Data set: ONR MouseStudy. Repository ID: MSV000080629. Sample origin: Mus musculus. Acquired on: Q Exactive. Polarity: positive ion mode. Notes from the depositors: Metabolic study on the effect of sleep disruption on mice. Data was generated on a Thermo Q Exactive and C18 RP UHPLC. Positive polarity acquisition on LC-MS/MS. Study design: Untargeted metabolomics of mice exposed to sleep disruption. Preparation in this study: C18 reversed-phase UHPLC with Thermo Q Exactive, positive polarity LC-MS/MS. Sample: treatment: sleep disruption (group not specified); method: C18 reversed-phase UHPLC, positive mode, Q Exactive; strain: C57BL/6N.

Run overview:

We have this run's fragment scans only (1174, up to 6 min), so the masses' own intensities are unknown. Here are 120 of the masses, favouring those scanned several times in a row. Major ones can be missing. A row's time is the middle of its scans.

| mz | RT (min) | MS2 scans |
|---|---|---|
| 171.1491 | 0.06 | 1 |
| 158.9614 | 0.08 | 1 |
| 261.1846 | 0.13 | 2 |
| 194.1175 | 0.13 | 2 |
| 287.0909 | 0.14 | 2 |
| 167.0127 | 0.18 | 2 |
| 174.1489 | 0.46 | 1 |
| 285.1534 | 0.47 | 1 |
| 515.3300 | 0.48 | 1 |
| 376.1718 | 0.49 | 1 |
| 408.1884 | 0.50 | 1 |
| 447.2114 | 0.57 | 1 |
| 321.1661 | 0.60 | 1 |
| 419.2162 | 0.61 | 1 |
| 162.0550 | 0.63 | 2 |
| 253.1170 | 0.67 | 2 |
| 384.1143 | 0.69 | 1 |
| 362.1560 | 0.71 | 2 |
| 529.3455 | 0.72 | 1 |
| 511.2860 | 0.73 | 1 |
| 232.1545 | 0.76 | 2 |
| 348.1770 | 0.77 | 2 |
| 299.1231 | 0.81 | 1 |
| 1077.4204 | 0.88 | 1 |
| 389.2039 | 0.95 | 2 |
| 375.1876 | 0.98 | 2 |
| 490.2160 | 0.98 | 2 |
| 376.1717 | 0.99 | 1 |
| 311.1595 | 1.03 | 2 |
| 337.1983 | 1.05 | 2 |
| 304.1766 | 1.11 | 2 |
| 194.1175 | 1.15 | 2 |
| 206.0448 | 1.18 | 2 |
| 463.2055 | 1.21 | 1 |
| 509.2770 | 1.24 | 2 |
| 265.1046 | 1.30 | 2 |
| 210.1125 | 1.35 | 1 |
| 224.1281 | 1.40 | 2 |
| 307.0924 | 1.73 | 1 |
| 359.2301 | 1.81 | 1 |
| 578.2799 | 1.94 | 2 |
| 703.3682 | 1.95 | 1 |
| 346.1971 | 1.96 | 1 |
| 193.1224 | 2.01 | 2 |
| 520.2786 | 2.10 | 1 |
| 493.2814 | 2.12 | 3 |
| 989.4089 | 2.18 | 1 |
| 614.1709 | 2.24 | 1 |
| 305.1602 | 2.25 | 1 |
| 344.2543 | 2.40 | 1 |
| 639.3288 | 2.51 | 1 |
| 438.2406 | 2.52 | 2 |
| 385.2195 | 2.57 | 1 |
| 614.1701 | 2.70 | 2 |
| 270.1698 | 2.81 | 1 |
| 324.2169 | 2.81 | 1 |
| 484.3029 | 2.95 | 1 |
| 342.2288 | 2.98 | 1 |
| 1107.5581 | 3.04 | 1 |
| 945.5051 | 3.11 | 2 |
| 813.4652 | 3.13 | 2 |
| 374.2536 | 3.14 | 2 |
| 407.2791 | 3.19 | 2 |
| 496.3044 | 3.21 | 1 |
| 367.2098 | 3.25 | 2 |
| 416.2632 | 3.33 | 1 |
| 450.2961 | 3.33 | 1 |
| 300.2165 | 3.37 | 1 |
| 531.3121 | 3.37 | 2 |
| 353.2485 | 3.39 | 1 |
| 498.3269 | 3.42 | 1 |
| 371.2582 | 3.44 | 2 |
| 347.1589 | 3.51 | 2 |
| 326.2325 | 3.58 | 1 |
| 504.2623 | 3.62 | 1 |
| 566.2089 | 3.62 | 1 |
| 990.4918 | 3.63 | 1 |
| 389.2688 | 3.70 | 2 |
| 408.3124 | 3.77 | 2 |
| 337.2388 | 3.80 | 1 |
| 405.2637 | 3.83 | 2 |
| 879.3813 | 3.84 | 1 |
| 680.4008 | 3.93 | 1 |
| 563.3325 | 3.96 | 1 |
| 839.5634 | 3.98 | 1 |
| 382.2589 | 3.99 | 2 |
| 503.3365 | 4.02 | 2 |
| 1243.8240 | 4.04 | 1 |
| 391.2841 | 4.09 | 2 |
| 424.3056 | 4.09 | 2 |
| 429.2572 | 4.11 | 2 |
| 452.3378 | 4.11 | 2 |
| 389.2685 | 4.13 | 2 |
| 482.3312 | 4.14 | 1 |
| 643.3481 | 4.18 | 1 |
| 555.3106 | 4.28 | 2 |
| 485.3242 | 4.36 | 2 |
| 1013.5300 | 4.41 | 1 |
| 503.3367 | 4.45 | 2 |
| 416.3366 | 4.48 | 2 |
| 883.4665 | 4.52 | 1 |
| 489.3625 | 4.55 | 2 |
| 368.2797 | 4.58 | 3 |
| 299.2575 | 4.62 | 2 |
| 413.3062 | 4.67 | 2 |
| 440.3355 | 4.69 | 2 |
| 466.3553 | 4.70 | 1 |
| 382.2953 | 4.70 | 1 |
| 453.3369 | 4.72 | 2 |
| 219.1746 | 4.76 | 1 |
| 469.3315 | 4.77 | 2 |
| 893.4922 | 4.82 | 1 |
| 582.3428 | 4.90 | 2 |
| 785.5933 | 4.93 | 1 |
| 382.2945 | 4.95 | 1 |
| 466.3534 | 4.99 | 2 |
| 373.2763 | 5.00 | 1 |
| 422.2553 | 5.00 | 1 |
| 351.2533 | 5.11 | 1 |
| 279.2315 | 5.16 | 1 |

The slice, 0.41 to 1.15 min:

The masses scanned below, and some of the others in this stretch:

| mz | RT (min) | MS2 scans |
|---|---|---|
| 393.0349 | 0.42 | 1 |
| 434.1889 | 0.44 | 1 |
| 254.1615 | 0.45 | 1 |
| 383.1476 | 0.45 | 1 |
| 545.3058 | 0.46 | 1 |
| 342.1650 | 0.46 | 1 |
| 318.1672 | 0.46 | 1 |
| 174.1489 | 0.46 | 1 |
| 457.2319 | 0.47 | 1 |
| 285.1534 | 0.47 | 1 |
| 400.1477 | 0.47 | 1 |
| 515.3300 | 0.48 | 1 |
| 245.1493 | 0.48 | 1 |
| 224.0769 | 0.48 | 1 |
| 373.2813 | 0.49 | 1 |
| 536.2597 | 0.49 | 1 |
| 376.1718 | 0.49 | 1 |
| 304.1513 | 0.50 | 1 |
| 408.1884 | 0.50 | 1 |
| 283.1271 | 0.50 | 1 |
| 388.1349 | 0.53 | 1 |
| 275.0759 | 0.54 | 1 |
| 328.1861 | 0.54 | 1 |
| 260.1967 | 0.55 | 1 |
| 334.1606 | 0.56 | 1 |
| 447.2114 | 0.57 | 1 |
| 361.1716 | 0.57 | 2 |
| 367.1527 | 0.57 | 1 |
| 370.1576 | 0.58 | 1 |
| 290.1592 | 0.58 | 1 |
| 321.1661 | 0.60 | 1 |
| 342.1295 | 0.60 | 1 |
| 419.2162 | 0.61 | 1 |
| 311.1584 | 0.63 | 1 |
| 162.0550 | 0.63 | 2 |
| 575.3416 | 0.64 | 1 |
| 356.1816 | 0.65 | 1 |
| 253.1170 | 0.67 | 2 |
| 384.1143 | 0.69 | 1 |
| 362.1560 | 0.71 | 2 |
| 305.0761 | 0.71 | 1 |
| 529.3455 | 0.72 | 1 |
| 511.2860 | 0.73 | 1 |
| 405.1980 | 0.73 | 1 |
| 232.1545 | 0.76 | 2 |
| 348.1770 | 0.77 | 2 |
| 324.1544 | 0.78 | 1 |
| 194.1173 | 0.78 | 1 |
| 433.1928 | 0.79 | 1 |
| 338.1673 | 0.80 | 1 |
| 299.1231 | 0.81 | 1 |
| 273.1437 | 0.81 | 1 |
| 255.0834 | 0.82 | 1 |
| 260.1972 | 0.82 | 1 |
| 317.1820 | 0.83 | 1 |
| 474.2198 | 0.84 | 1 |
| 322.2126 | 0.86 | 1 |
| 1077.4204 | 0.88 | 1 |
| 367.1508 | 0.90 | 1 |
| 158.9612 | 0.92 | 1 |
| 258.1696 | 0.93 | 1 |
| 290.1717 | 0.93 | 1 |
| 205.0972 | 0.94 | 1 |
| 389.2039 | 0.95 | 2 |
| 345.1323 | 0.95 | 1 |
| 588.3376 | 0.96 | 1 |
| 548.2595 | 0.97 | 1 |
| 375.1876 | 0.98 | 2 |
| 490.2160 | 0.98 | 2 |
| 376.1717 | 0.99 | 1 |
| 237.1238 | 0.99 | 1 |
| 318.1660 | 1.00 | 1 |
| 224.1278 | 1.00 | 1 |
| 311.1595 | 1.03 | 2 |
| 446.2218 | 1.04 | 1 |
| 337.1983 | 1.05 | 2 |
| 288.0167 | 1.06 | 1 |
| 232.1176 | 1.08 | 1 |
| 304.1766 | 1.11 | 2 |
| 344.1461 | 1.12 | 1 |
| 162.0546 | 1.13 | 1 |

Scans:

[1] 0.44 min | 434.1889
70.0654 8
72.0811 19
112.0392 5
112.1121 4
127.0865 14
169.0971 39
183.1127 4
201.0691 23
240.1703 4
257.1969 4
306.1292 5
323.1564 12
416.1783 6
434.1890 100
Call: Ion C17H32N5O4S2+, likely [M+H]+ of C17H31N5O4S2; structure open. Class: Carboxylic acids and derivatives.
Annotated peaks: 70.0654: C4H8N+; 72.0811: C4H10N+; 112.0392: C5H6NO2+; 112.1121: C7H14N+; 127.0865: C6H11N2O+; 169.0971: C8H13N2O2+; 183.1127: C9H15N2O2+; 240.1703: C12H22N3O2+; 257.1969: C12H25N4O2+; 306.1292: C12H24N3O2S2+; 323.1564: C12H27N4O2S2+; 416.1783: C17H30N5O3S2+ (H2O lost); 434.1890: precursor

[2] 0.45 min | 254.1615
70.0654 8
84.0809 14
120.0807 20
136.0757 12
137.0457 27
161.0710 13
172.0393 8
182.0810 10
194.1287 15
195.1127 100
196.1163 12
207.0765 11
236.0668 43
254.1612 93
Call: Ion C11H20N5O2+, likely [M+H]+ of C11H19N5O2; structure open.
Annotated peaks: 70.0654: C4H8N+; 84.0809: C5H10N+; 120.0807: C8H10N+; 136.0757: C8H10NO+; 137.0457: C5H5N4O+; 161.0710: C9H9N2O+; 194.1287: C10H16N3O+ (CH4N2O lost); 195.1127: C10H15N2O2+ (CH5N3 lost); 254.1612: precursor
Ranked candidates for C11H19N5O2 [M+H]+: Verpacamide A, NC(N)=NCCCC1NC(=O)C2CCCN2C1=O (0.39); other (0.61)

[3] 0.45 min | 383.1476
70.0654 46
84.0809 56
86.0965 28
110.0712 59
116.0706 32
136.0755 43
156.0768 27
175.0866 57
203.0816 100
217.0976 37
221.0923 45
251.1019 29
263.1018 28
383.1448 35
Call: Ion formula probably C17H23N2O8+.
Annotated peaks: 70.0654: C4H8N+; 84.0809: C5H10N+; 86.0965: C5H12N+; 116.0706: C5H10NO2+; 136.0755: C8H10NO+; 175.0866: C10H11N2O+; 203.0816: C11H11N2O2+; 217.0976: C12H13N2O2+; 221.0923: C11H13N2O3+; 251.1019: C12H15N2O4+; 263.1018: C13H15N2O4+; 383.1448: precursor

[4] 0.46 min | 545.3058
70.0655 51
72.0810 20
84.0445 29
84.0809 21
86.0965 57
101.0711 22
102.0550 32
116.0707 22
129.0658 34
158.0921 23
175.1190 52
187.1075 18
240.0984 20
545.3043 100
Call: By mass alone: 158.0921 C6H12N3O2+, 129.0658 C5H9N2O2+, 116.0707 C5H10NO2+, 102.0550 C4H8NO2+, 101.0711 C4H9N2O+, 86.0965 C5H12N+, 84.0809 C5H10N+, 84.0445 C4H6NO+, 72.0810 C4H10N+, 70.0655 C4H8N+. Commonly read as 86.0965 (leucine or isoleucine immonium), 84.0809 (lysine or pipecolate immonium), 84.0445 (glutamate or glutamine fragment), though other structures fit. No confident formula. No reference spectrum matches.

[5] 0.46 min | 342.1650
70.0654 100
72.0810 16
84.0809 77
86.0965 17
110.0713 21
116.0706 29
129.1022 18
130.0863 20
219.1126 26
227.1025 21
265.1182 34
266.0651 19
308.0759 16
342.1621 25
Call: Ion C15H24N3O6+, likely [M+H]+ of C15H23N3O6; structure open.
Annotated peaks: 70.0654: C4H8N+; 72.0810: C4H10N+; 84.0809: C5H10N+; 86.0965: C5H12N+; 110.0713: C5H8N3+; 116.0706: C5H10NO2+; 129.1022: C6H13N2O+; 130.0863: C6H12NO2+; 219.1126: C12H15N2O2+; 227.1025: C10H15N2O4+; 265.1182: C13H17N2O4+ (C2H7NO2 lost); 342.1621: precursor
Ranked candidates for C15H23N3O6 [M+H]+: Glu-Pro-Pro, NC(CCC(=O)O)C(=O)N1CCCC1C(=O)N1CCCC1C(=O)O (0.10); other (0.90)

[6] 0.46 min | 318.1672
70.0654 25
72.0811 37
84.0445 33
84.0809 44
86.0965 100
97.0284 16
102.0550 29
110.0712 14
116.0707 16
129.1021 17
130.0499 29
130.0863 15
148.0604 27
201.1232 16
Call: Ion C13H24N3O6+, likely [M+H]+ of C13H23N3O6; structure open. Class: Polypeptides.
Annotated peaks: 70.0654: C4H8N+; 72.0811: C4H10N+; 84.0445: C4H6NO+; 84.0809: C5H10N+; 86.0965: C5H12N+; 97.0284: C5H5O2+; 102.0550: C4H8NO2+; 110.0712: C5H8N3+; 116.0707: C5H10NO2+; 129.1021: C6H13N2O+; 130.0499: C5H8NO3+; 130.0863: C6H12NO2+; 148.0604: C5H10NO4+; 201.1232: C9H17N2O3+

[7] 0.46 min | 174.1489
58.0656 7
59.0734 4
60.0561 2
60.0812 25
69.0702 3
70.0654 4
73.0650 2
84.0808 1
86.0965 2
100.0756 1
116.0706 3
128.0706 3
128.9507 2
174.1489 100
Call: Composition C9H20NO2+; not identified further.
Annotated peaks: 58.0656: C3H8N+; 60.0812: C3H10N+; 69.0702: C5H9+; 70.0654: C4H8N+; 73.0650: C4H9O+; 84.0808: C5H10N+ (C4H10O2 lost); 86.0965: C5H12N+ (C4H8O2 lost); 100.0756: C5H10NO+ (C4H10O lost); 116.0706: C5H10NO2+ (C4H10 lost); 174.1489: precursor

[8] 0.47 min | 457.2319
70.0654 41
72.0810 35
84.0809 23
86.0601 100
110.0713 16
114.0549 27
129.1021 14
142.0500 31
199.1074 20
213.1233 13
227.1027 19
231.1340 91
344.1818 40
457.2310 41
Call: Ion C20H33N4O8+, likely [M+H]+ of C20H32N4O8; structure open. This scan alone may not settle the call.
Annotated peaks: 70.0654: C4H8N+; 72.0810: C4H10N+; 84.0809: C5H10N+; 86.0601: C4H8NO+; 110.0713: C5H8N3+; 114.0549: C5H8NO2+; 129.1021: C6H13N2O+; 142.0500: C6H8NO3+; 199.1074: C9H15N2O3+; 213.1233: C10H17N2O3+; 227.1027: C10H15N2O4+; 231.1340: C10H19N2O4+; 344.1818: C15H26N3O6+; 457.2310: precursor

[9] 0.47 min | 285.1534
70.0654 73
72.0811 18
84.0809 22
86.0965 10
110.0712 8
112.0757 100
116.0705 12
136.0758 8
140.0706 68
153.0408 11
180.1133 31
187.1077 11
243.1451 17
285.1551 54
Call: Ion C12H21N4O4+, likely [M+H]+ of C12H20N4O4; structure open.
Annotated peaks: 70.0654: C4H8N+; 72.0811: C4H10N+; 84.0809: C5H10N+; 86.0965: C5H12N+; 110.0712: C5H8N3+; 112.0757: C6H10NO+; 116.0705: C5H10NO2+; 136.0758: C8H10NO+; 140.0706: C7H10NO2+; 153.0408: C5H5N4O2+; 180.1133: C9H14N3O+; 187.1077: C8H15N2O3+ (C4H6N2O lost); 243.1451: C10H19N4O3+ (C2H2O lost); 285.1551: precursor

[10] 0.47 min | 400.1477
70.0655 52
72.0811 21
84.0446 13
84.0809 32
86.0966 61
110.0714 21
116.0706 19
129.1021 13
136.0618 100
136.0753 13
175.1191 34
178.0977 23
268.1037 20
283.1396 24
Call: Ion C15H22N5O8+, likely [M+H]+ of C15H21N5O8; structure open.
Annotated peaks: 70.0655: C4H8N+; 72.0811: C4H10N+; 84.0446: C4H6NO+; 84.0809: C5H10N+; 86.0966: C5H12N+; 110.0714: C5H8N3+; 116.0706: C5H10NO2+; 129.1021: C6H13N2O+; 136.0618: C5H6N5+; 136.0753: C8H10NO+; 175.1191: C6H15N4O2+; 178.0977: C9H12N3O+; 268.1037: C10H14N5O4+; 283.1396: C12H19N4O4+
Ranked candidates for C15H21N5O8 [M+H]+: Nc1ncnc2c1ncn2C1OC(COC2OC(CO)C(O)C2O)C(O)C1O (0.14); Nc1ncnc2c1ncn2C1OC(CO)C(O)C1OC1OC(CO)C(O)C1O (0.11); Nc1ncnc2c1ncn2C1OC(CO)C(OC2OC(CO)C(O)C2O)C1O (0.04); Nc1ncnc2c1ncn2C1OC(COC2OCC(O)C(O)C2O)C(O)C1O (0.04); OCC1OC(Nc2ncnc3c2ncn3C2OC(CO)C(O)C2O)C(O)C1O (0.03); other (0.64)

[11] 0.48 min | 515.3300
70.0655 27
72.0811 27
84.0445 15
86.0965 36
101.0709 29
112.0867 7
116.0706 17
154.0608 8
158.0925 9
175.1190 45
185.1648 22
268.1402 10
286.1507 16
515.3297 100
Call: Ion C22H43N8O6+, likely [M+H]+ of C22H42N8O6; structure open. Class: Polypeptides.
Annotated peaks: 70.0655: C4H8N+; 72.0811: C4H10N+; 84.0445: C4H6NO+; 86.0965: C5H12N+; 101.0709: C4H9N2O+; 112.0867: C5H10N3+; 116.0706: C5H10NO2+; 154.0608: C6H8N3O2+; 158.0925: C6H12N3O2+; 175.1190: C6H15N4O2+; 185.1648: C10H21N2O+; 268.1402: C11H18N5O3+; 286.1507: C11H20N5O4+; 515.3297: precursor

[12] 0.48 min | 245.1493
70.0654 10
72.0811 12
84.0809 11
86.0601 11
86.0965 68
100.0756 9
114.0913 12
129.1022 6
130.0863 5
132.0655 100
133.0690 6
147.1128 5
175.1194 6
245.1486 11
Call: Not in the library, but it fragments like Leucylproline (CC(C)CC(N)C(=O)N1CCCC1C(=O)O) offset by +15.9949 = +O. Formula C11H20N2O4, [M+H]+. Reads as an extra oxygen (hydroxylated or oxidized form). The link is tentative.
Annotated peaks: 70.0654: C4H8N+; 72.0811: C4H10N+; 84.0809: C5H10N+; 86.0601: C4H8NO+; 86.0965: C5H12N+; 100.0756: C5H10NO+; 129.1022: C6H13N2O+; 130.0863: C6H12NO2+; 132.0655: C5H10NO3+; 147.1128: C6H15N2O2+ (C5H6O2 lost); 245.1486: precursor

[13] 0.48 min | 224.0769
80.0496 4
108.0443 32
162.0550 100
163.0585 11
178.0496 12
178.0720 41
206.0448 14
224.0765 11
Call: Composition C8H10N5O3+; not identified further. This scan alone may not settle the call.

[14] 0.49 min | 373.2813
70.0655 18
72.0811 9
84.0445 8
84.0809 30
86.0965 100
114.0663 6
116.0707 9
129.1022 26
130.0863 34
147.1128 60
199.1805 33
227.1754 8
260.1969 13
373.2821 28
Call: Putatively isoleucylisoleucyllysine (C18H36N4O4, [M+H]+): CCC(C)C(N)C(=O)NC(C(=O)NC(CCCCN)C(=O)O)C(C)CC No standard was run, so an isomer is possible.
Annotated peaks: 70.0655: C4H8N+; 72.0811: C4H10N+; 84.0445: C4H6NO+; 84.0809: C5H10N+; 86.0965: C5H12N+; 114.0663: C4H8N3O+; 116.0707: C5H10NO2+; 129.1022: C6H13N2O+; 130.0863: C6H12NO2+; 147.1128: C6H15N2O2+; 199.1805: C11H23N2O+; 227.1754: C12H23N2O2+; 260.1969: C12H26N3O3+; 373.2821: precursor

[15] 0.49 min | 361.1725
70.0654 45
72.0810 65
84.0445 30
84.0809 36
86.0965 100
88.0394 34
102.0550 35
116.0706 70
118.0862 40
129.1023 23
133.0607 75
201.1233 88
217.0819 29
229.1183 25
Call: Ion C14H25N4O7+, likely [M+H]+ of C14H24N4O7; structure open.
Annotated peaks: 70.0654: C4H8N+; 72.0810: C4H10N+; 84.0445: C4H6NO+; 84.0809: C5H10N+; 86.0965: C5H12N+; 88.0394: C3H6NO2+; 102.0550: C4H8NO2+; 116.0706: C5H10NO2+; 118.0862: C5H12NO2+; 129.1023: C6H13N2O+; 133.0607: C4H9N2O3+; 201.1233: C9H17N2O3+; 217.0819: C8H13N2O5+; 229.1183: C10H17N2O4+

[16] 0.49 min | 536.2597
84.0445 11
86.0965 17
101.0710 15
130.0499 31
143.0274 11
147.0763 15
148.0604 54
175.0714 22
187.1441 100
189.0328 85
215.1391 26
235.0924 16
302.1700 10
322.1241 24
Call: Ion formula probably C22H39KN7O6+. Another ion of the same compound would help confirm this.
Annotated peaks: 84.0445: C4H6NO+; 86.0965: C5H12N+; 101.0710: C4H9N2O+; 147.0763: C5H11N2O3+; 148.0604: C5H10NO4+; 187.1441: C9H19N2O2+

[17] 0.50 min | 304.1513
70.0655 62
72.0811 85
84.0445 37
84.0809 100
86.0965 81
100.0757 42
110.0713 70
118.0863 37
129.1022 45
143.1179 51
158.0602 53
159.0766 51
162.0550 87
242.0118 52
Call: Ion C12H22N3O6+, likely [M+H]+ of C12H21N3O6; structure open.
Annotated peaks: 70.0655: C4H8N+; 72.0811: C4H10N+; 84.0445: C4H6NO+; 84.0809: C5H10N+; 86.0965: C5H12N+; 100.0757: C5H10NO+; 110.0713: C5H8N3+; 118.0863: C5H12NO2+; 129.1022: C6H13N2O+; 143.1179: C7H15N2O+; 158.0602: C10H8NO+; 159.0766: C6H11N2O3+; 162.0550: C9H8NO2+

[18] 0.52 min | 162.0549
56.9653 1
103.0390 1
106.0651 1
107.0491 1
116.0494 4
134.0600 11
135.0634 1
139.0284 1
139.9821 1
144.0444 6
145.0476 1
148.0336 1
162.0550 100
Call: Composition C9H8NO2+; not identified further.
Annotated peaks: 106.0651: C7H8N+ (C2O2 lost); 107.0491: C7H7O+ (C2HNO lost); 116.0494: C8H6N+ (CH2O2 lost); 134.0600: C8H8NO+ (CO lost); 144.0444: C9H6NO+ (H2O lost); 162.0550: precursor

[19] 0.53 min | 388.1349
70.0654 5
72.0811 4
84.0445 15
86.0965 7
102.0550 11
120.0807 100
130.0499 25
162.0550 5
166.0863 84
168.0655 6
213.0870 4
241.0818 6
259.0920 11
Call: Ion formula probably C15H22N3O9+. Class: Carboxylic acids and derivatives. This scan alone may not settle the call.
Annotated peaks: 70.0654: C4H8N+; 72.0811: C4H10N+; 84.0445: C4H6NO+; 86.0965: C5H12N+; 102.0550: C4H8NO2+; 120.0807: C8H10N+; 130.0499: C5H8NO3+; 162.0550: C9H8NO2+; 166.0863: C9H12NO2+; 168.0655: C8H10NO3+; 213.0870: C9H13N2O4+; 241.0818: C10H13N2O5+; 259.0920: C10H15N2O6+

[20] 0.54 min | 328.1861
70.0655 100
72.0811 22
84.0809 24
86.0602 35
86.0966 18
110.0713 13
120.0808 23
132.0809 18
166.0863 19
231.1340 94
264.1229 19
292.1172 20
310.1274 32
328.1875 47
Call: Ion C15H26N3O5+, likely [M+H]+ of C15H25N3O5; structure open.
Annotated peaks: 70.0655: C4H8N+; 72.0811: C4H10N+; 84.0809: C5H10N+; 86.0602: C4H8NO+; 86.0966: C5H12N+; 110.0713: C5H8N3+; 120.0808: C8H10N+; 132.0809: C9H10N+; 166.0863: C9H12NO2+; 231.1340: C10H19N2O4+ (C5H7NO lost); 264.1229: C14H18NO4+; 328.1875: precursor
Ranked candidates for C15H25N3O5 [M+H]+: CC(C)C(NC(=O)C1CC(O)CN1C(=O)C1CCCN1)C(=O)O (in silico) (0.20); other (0.80)

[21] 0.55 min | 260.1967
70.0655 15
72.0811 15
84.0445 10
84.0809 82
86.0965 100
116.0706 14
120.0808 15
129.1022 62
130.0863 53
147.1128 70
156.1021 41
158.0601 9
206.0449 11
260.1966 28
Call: Ion C12H26N3O3+, likely [M+H]+ of C12H25N3O3; structure open.
Annotated peaks: 70.0655: C4H8N+; 72.0811: C4H10N+; 84.0445: C4H6NO+; 84.0809: C5H10N+; 86.0965: C5H12N+; 116.0706: C5H10NO2+; 120.0808: C8H10N+; 129.1022: C6H13N2O+; 130.0863: C6H12NO2+; 147.1128: C6H15N2O2+; 156.1021: C8H14NO2+; 260.1966: precursor
Ranked candidates for C12H25N3O3 [M+H]+: leucyllysine, CC(C)CC(N)C(=O)NC(CCCCN)C(=O)O (0.13); isoleucyl-lysine, CCC(C)C(N)C(=O)NC(CCCCN)C(=O)O (0.04); other (0.83)

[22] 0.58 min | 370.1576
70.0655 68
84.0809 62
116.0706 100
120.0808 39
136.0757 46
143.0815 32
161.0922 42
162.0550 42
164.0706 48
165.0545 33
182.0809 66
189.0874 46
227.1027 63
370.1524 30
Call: Ion C14H25N3NaO7+, likely [M+Na]+ of C14H25N3O7; structure open. Another ion of the same compound would help confirm this.
Annotated peaks: 70.0655: C4H8N+; 84.0809: C5H10N+; 116.0706: C5H10NO2+; 120.0808: C8H10N+; 136.0757: C8H10NO+; 143.0815: C6H11N2O2+; 161.0922: C6H13N2O3+; 162.0550: C9H8NO2+; 164.0706: C9H10NO2+; 165.0545: C9H9O3+; 182.0809: C9H12NO3+; 189.0874: C7H13N2O4+; 227.1027: C10H15N2O4+

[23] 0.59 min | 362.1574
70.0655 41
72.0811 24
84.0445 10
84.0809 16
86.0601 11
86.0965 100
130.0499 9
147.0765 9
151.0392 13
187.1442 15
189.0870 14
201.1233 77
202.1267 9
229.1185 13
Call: Ion C14H24N3O8+, likely [M+H]+ of C14H23N3O8; structure open.
Annotated peaks: 70.0655: C4H8N+; 72.0811: C4H10N+; 84.0445: C4H6NO+; 84.0809: C5H10N+; 86.0601: C4H8NO+; 86.0965: C5H12N+; 130.0499: C5H8NO3+; 147.0765: C5H11N2O3+; 151.0392: C8H7O3+; 187.1442: C9H19N2O2+; 189.0870: C7H13N2O4+; 201.1233: C9H17N2O3+; 229.1185: C10H17N2O4+

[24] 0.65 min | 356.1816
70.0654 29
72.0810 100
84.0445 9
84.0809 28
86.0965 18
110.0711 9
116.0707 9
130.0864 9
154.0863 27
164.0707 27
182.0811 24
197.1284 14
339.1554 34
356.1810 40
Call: Ion formula probably C16H26N3O6+. Another ion of the same compound would help confirm this.
Annotated peaks: 70.0654: C4H8N+; 72.0810: C4H10N+; 84.0445: C4H6NO+; 84.0809: C5H10N+; 86.0965: C5H12N+; 110.0711: C5H8N3+; 116.0707: C5H10NO2+; 130.0864: C6H12NO2+; 154.0863: C8H12NO2+; 164.0707: C9H10NO2+; 182.0811: C9H12NO3+; 197.1284: C10H17N2O2+; 339.1554: C16H23N2O6+ (NH3 lost); 356.1810: precursor

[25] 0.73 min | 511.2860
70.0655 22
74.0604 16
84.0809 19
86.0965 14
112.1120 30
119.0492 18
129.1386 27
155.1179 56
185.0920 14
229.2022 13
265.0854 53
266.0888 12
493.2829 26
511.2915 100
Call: By mass alone: 129.1386 C7H17N2+, 112.1120 C7H14N+, 86.0965 C5H12N+, 84.0809 C5H10N+, 74.0604 C3H8NO+, 70.0655 C4H8N+. Commonly read as 86.0965 (leucine or isoleucine immonium), 84.0809 (lysine or pipecolate immonium), 70.0655 (proline immonium), though other structures fit. No confident formula. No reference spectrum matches.

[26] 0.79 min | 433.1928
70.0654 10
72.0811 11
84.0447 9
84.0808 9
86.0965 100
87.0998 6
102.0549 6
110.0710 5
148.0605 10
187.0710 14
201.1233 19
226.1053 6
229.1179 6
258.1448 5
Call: Ion C17H29N4O9+, likely [M+H]+ of C17H28N4O9; structure open.
Annotated peaks: 70.0654: C4H8N+; 72.0811: C4H10N+; 84.0447: C4H6NO+; 84.0808: C5H10N+; 86.0965: C5H12N+; 102.0549: C4H8NO2+; 110.0710: C5H8N3+; 148.0605: C5H10NO4+; 187.0710: C7H11N2O4+; 201.1233: C9H17N2O3+; 229.1179: C10H17N2O4+; 258.1448: C11H20N3O4+

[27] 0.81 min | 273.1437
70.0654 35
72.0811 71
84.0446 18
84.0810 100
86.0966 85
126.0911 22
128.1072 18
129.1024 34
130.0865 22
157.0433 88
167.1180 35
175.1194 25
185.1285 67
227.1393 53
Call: Ion C12H21N2O5+, likely [M+H]+ of C12H20N2O5; structure open.
Annotated peaks: 70.0654: C4H8N+; 72.0811: C4H10N+; 84.0446: C4H6NO+; 84.0810: C5H10N+; 86.0966: C5H12N+; 126.0911: C7H12NO+; 128.1072: C7H14NO+; 129.1024: C6H13N2O+; 130.0865: C6H12NO2+; 167.1180: C9H15N2O+; 185.1285: C9H17N2O2+ (C3H4O3 lost); 227.1393: C11H19N2O3+ (CH2O2 lost)

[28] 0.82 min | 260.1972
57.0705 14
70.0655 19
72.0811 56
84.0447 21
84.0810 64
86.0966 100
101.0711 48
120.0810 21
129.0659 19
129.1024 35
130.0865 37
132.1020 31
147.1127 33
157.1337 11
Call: Ion C12H26N3O3+, likely [M+H]+ of C12H25N3O3; structure open. Class: Carboxylic acids and derivatives.
Annotated peaks: 57.0705: C4H9+; 70.0655: C4H8N+; 72.0811: C4H10N+; 84.0447: C4H6NO+; 84.0810: C5H10N+; 86.0966: C5H12N+; 101.0711: C4H9N2O+; 120.0810: C8H10N+; 129.0659: C5H9N2O2+; 129.1024: C6H13N2O+; 130.0865: C6H12NO2+; 132.1020: C6H14NO2+; 147.1127: C6H15N2O2+; 157.1337: C8H17N2O+
Ranked candidates for C12H25N3O3 [M+H]+: isoleucyl-lysine, CCC(C)C(N)C(=O)NC(CCCCN)C(=O)O (0.07); leucyllysine, CC(C)CC(N)C(=O)NC(CCCCN)C(=O)O (0.04); other (0.89)

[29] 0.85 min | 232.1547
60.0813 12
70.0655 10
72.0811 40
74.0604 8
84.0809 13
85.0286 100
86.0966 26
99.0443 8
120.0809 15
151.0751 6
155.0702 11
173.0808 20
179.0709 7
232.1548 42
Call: [M+H]+ of CAR 4:0, C11H21NO4 (rule-based lipid annotation).
Annotated peaks: 60.0813: C3H10N+; 70.0655: C4H8N+; 72.0811: C4H10N+; 74.0604: C3H8NO+; 84.0809: C5H10N+; 85.0286: C4H5O2+; 86.0966: C5H12N+; 99.0443: C5H7O2+; 120.0809: C8H10N+; 151.0751: C9H11O2+; 155.0702: C8H11O3+; 173.0808: C8H13O4+ (C3H9N lost); 232.1548: precursor

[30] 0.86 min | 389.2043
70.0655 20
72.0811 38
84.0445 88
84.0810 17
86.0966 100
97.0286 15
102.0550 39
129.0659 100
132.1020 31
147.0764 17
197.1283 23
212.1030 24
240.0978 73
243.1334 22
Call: Ion C16H29N4O7+, likely [M+H]+ of C16H28N4O7; structure open.
Annotated peaks: 70.0655: C4H8N+; 72.0811: C4H10N+; 84.0445: C4H6NO+; 84.0810: C5H10N+; 86.0966: C5H12N+; 97.0286: C5H5O2+; 102.0550: C4H8NO2+; 129.0659: C5H9N2O2+; 132.1020: C6H14NO2+; 147.0764: C5H11N2O3+; 197.1283: C10H17N2O2+; 212.1030: C9H14N3O3+; 240.0978: C10H14N3O4+; 243.1334: C11H19N2O4+
Ranked candidates for C16H28N4O7 [M+H]+: Gln-Glu-Ile, CCC(C)C(NC(=O)C(CCC(=O)O)NC(=O)C(N)CCC(N)=O)C(=O)O (0.06); Glu-Gln-Ile, CCC(C)C(NC(=O)C(CCC(N)=O)NC(=O)C(N)CCC(=O)O)C(=O)O (0.04); other (0.90)

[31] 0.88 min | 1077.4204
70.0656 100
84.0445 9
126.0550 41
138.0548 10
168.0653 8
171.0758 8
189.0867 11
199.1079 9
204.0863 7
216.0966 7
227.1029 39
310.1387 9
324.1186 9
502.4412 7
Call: By mass alone: 171.0758 C7H11N2O3+, 84.0445 C4H6NO+, 70.0656 C4H8N+. Commonly read as 70.0656 (proline immonium), though other structures fit. No confident formula. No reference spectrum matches.

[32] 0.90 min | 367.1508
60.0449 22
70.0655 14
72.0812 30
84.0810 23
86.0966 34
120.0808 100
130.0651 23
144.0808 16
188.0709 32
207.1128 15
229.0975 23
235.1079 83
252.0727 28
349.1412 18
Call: Ion C17H23N2O7+, likely [M+H]+ of C17H22N2O7; structure open.
Annotated peaks: 60.0449: C2H6NO+; 70.0655: C4H8N+; 72.0812: C4H10N+; 84.0810: C5H10N+; 86.0966: C5H12N+; 120.0808: C8H10N+; 130.0651: C9H8N+; 144.0808: C10H10N+; 188.0709: C11H10NO2+; 207.1128: C11H15N2O2+; 229.0975: C13H13N2O2+; 235.1079: C12H15N2O3+; 252.0727: C11H12N2O5+•; 349.1412: C17H21N2O6+ (H2O lost)

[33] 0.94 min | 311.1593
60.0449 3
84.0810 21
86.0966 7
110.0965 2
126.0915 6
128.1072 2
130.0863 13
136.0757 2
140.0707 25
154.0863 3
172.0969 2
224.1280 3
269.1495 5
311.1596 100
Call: Ion C15H23N2O5+, likely [M+H]+ of C15H22N2O5; structure open.
Annotated peaks: 60.0449: C2H6NO+; 84.0810: C5H10N+; 86.0966: C5H12N+; 110.0965: C7H12N+; 126.0915: C7H12NO+; 128.1072: C7H14NO+; 130.0863: C6H12NO2+; 136.0757: C8H10NO+; 140.0707: C7H10NO2+; 154.0863: C8H12NO2+; 172.0969: C8H14NO3+; 224.1280: C12H18NO3+ (C3H5NO2 lost); 269.1495: C13H21N2O4+ (C2H2O lost); 311.1596: precursor
Ranked candidates for C15H22N2O5 [M+H]+: COc1cn(CCCCC(NC(C)=O)C(=O)O)c(C)cc1=O (in silico) (0.07); CCc1c(O)c(=O)ccn1CCCCC(NC(C)=O)C(=O)O (in silico) (0.03); other (0.90)

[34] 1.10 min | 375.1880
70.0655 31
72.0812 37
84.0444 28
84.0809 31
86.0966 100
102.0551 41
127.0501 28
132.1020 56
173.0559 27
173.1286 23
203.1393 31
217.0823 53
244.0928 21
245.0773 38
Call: Ion C15H27N4O7+, likely [M+H]+ of C15H26N4O7; structure open.
Annotated peaks: 70.0655: C4H8N+; 72.0812: C4H10N+; 84.0444: C4H6NO+; 84.0809: C5H10N+; 86.0966: C5H12N+; 102.0551: C4H8NO2+; 127.0501: C5H7N2O2+; 132.1020: C6H14NO2+; 173.0559: C6H9N2O4+; 173.1286: C8H17N2O2+; 203.1393: C9H19N2O3+; 217.0823: C8H13N2O5+; 244.0928: C9H14N3O5+; 245.0773: C9H13N2O6+

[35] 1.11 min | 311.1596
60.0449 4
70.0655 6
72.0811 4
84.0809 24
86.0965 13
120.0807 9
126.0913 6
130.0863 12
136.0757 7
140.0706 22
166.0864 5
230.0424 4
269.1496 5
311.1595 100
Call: Ion C15H23N2O5+, likely [M+H]+ of C15H22N2O5; structure open.
Annotated peaks: 60.0449: C2H6NO+; 70.0655: C4H8N+; 72.0811: C4H10N+; 84.0809: C5H10N+; 86.0965: C5H12N+; 120.0807: C8H10N+; 126.0913: C7H12NO+; 130.0863: C6H12NO2+; 136.0757: C8H10NO+; 140.0706: C7H10NO2+; 166.0864: C9H12NO2+; 269.1496: C13H21N2O4+ (C2H2O lost); 311.1595: precursor
Ranked candidates for C15H22N2O5 [M+H]+: COc1cn(CCCCC(NC(C)=O)C(=O)O)c(C)cc1=O (in silico) (0.07); CCc1c(O)c(=O)ccn1CCCCC(NC(C)=O)C(=O)O (in silico) (0.03); other (0.90)

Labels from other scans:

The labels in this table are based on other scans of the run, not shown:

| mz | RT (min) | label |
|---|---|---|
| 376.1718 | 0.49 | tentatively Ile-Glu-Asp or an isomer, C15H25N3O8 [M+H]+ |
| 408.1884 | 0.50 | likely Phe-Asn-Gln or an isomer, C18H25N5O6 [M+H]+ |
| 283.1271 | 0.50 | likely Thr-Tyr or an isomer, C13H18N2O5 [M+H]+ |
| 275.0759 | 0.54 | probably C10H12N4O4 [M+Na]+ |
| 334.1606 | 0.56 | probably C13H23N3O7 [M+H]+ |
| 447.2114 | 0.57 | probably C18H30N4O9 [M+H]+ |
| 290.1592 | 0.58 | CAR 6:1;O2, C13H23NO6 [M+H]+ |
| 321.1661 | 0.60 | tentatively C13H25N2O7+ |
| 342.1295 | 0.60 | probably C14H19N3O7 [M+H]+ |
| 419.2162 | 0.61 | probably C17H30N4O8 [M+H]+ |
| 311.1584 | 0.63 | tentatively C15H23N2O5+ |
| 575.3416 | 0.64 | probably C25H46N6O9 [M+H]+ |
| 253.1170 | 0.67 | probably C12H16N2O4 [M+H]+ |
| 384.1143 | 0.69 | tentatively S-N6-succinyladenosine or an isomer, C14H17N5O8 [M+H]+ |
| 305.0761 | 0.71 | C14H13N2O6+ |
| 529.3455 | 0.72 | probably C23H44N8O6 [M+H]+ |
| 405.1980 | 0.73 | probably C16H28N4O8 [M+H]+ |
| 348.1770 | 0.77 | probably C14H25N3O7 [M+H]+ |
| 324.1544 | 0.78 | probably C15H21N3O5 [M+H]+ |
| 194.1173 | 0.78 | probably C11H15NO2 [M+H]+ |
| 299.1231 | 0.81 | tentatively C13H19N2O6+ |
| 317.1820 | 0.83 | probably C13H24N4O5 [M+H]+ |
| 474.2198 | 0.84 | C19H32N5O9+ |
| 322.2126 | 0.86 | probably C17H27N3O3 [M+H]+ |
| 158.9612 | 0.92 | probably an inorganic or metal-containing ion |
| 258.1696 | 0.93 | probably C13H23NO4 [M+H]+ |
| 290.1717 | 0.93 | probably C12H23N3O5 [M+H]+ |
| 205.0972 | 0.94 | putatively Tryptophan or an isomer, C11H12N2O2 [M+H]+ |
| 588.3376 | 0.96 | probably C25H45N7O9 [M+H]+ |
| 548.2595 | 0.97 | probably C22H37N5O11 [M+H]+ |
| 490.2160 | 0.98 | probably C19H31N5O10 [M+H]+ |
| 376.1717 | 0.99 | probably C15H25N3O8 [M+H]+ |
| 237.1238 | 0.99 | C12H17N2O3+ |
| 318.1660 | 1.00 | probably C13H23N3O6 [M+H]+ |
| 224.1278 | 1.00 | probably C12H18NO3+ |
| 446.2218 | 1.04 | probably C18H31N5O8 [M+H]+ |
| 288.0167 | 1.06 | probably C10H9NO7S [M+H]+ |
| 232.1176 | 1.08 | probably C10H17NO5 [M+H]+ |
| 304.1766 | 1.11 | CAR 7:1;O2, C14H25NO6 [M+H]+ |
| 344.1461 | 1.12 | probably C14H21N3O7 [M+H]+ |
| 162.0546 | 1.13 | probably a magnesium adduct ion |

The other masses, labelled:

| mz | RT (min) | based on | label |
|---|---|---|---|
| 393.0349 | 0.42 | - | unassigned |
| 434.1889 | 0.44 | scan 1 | probably C17H31N5O4S2 [M+H]+ |
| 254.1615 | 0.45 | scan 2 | probably C11H19N5O2 [M+H]+ |
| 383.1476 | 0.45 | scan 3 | tentatively C17H23N2O8+ |
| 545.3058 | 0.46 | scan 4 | unassigned |
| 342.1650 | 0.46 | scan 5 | probably C15H23N3O6 [M+H]+ |
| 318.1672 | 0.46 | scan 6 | probably C13H23N3O6 [M+H]+ |
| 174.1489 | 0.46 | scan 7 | C9H20NO2+ |
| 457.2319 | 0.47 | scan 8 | probably C20H32N4O8 [M+H]+ |
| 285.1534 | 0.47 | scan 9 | probably C12H20N4O4 [M+H]+ |
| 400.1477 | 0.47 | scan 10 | probably C15H21N5O8 [M+H]+ |
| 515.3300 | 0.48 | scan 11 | probably C22H42N8O6 [M+H]+ |
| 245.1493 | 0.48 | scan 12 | probably C11H20N2O4 [M+H]+ |
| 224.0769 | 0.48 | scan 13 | probably C8H10N5O3+ |
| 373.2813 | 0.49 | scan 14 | putatively isoleucylisoleucyllysine or an isomer, C18H36N4O4 [M+H]+ |
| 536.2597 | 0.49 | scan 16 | tentatively C22H39KN7O6+ |
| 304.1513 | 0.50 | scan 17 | probably C12H21N3O6 [M+H]+ |
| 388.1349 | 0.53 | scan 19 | tentatively C15H22N3O9+ |
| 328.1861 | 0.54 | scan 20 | probably C15H25N3O5 [M+H]+ |
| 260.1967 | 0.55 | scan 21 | probably C12H25N3O3 [M+H]+ |
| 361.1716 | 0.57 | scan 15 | probably C14H24N4O7 [M+H]+ |
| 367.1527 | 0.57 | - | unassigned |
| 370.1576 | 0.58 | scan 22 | probably C14H25N3O7 [M+Na]+ |
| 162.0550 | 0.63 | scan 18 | C9H8NO2+ |
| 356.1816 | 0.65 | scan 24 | tentatively C16H26N3O6+ |
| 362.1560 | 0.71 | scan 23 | probably C14H23N3O8 [M+H]+ |
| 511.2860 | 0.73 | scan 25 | unassigned |
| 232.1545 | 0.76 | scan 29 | CAR 4:0, C11H21NO4 [M+H]+ |
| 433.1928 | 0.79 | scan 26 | probably C17H28N4O9 [M+H]+ |
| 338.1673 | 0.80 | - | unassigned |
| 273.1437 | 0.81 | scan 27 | probably C12H20N2O5 [M+H]+ |
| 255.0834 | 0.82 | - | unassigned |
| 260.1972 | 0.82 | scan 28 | probably C12H25N3O3 [M+H]+ |
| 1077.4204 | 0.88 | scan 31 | unassigned |
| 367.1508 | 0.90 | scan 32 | probably C17H22N2O7 [M+H]+ |
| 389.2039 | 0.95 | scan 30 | probably C16H28N4O7 [M+H]+ |
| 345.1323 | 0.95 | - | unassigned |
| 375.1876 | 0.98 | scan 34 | probably C15H26N4O7 [M+H]+ |
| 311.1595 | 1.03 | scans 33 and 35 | probably C15H22N2O5 [M+H]+ |
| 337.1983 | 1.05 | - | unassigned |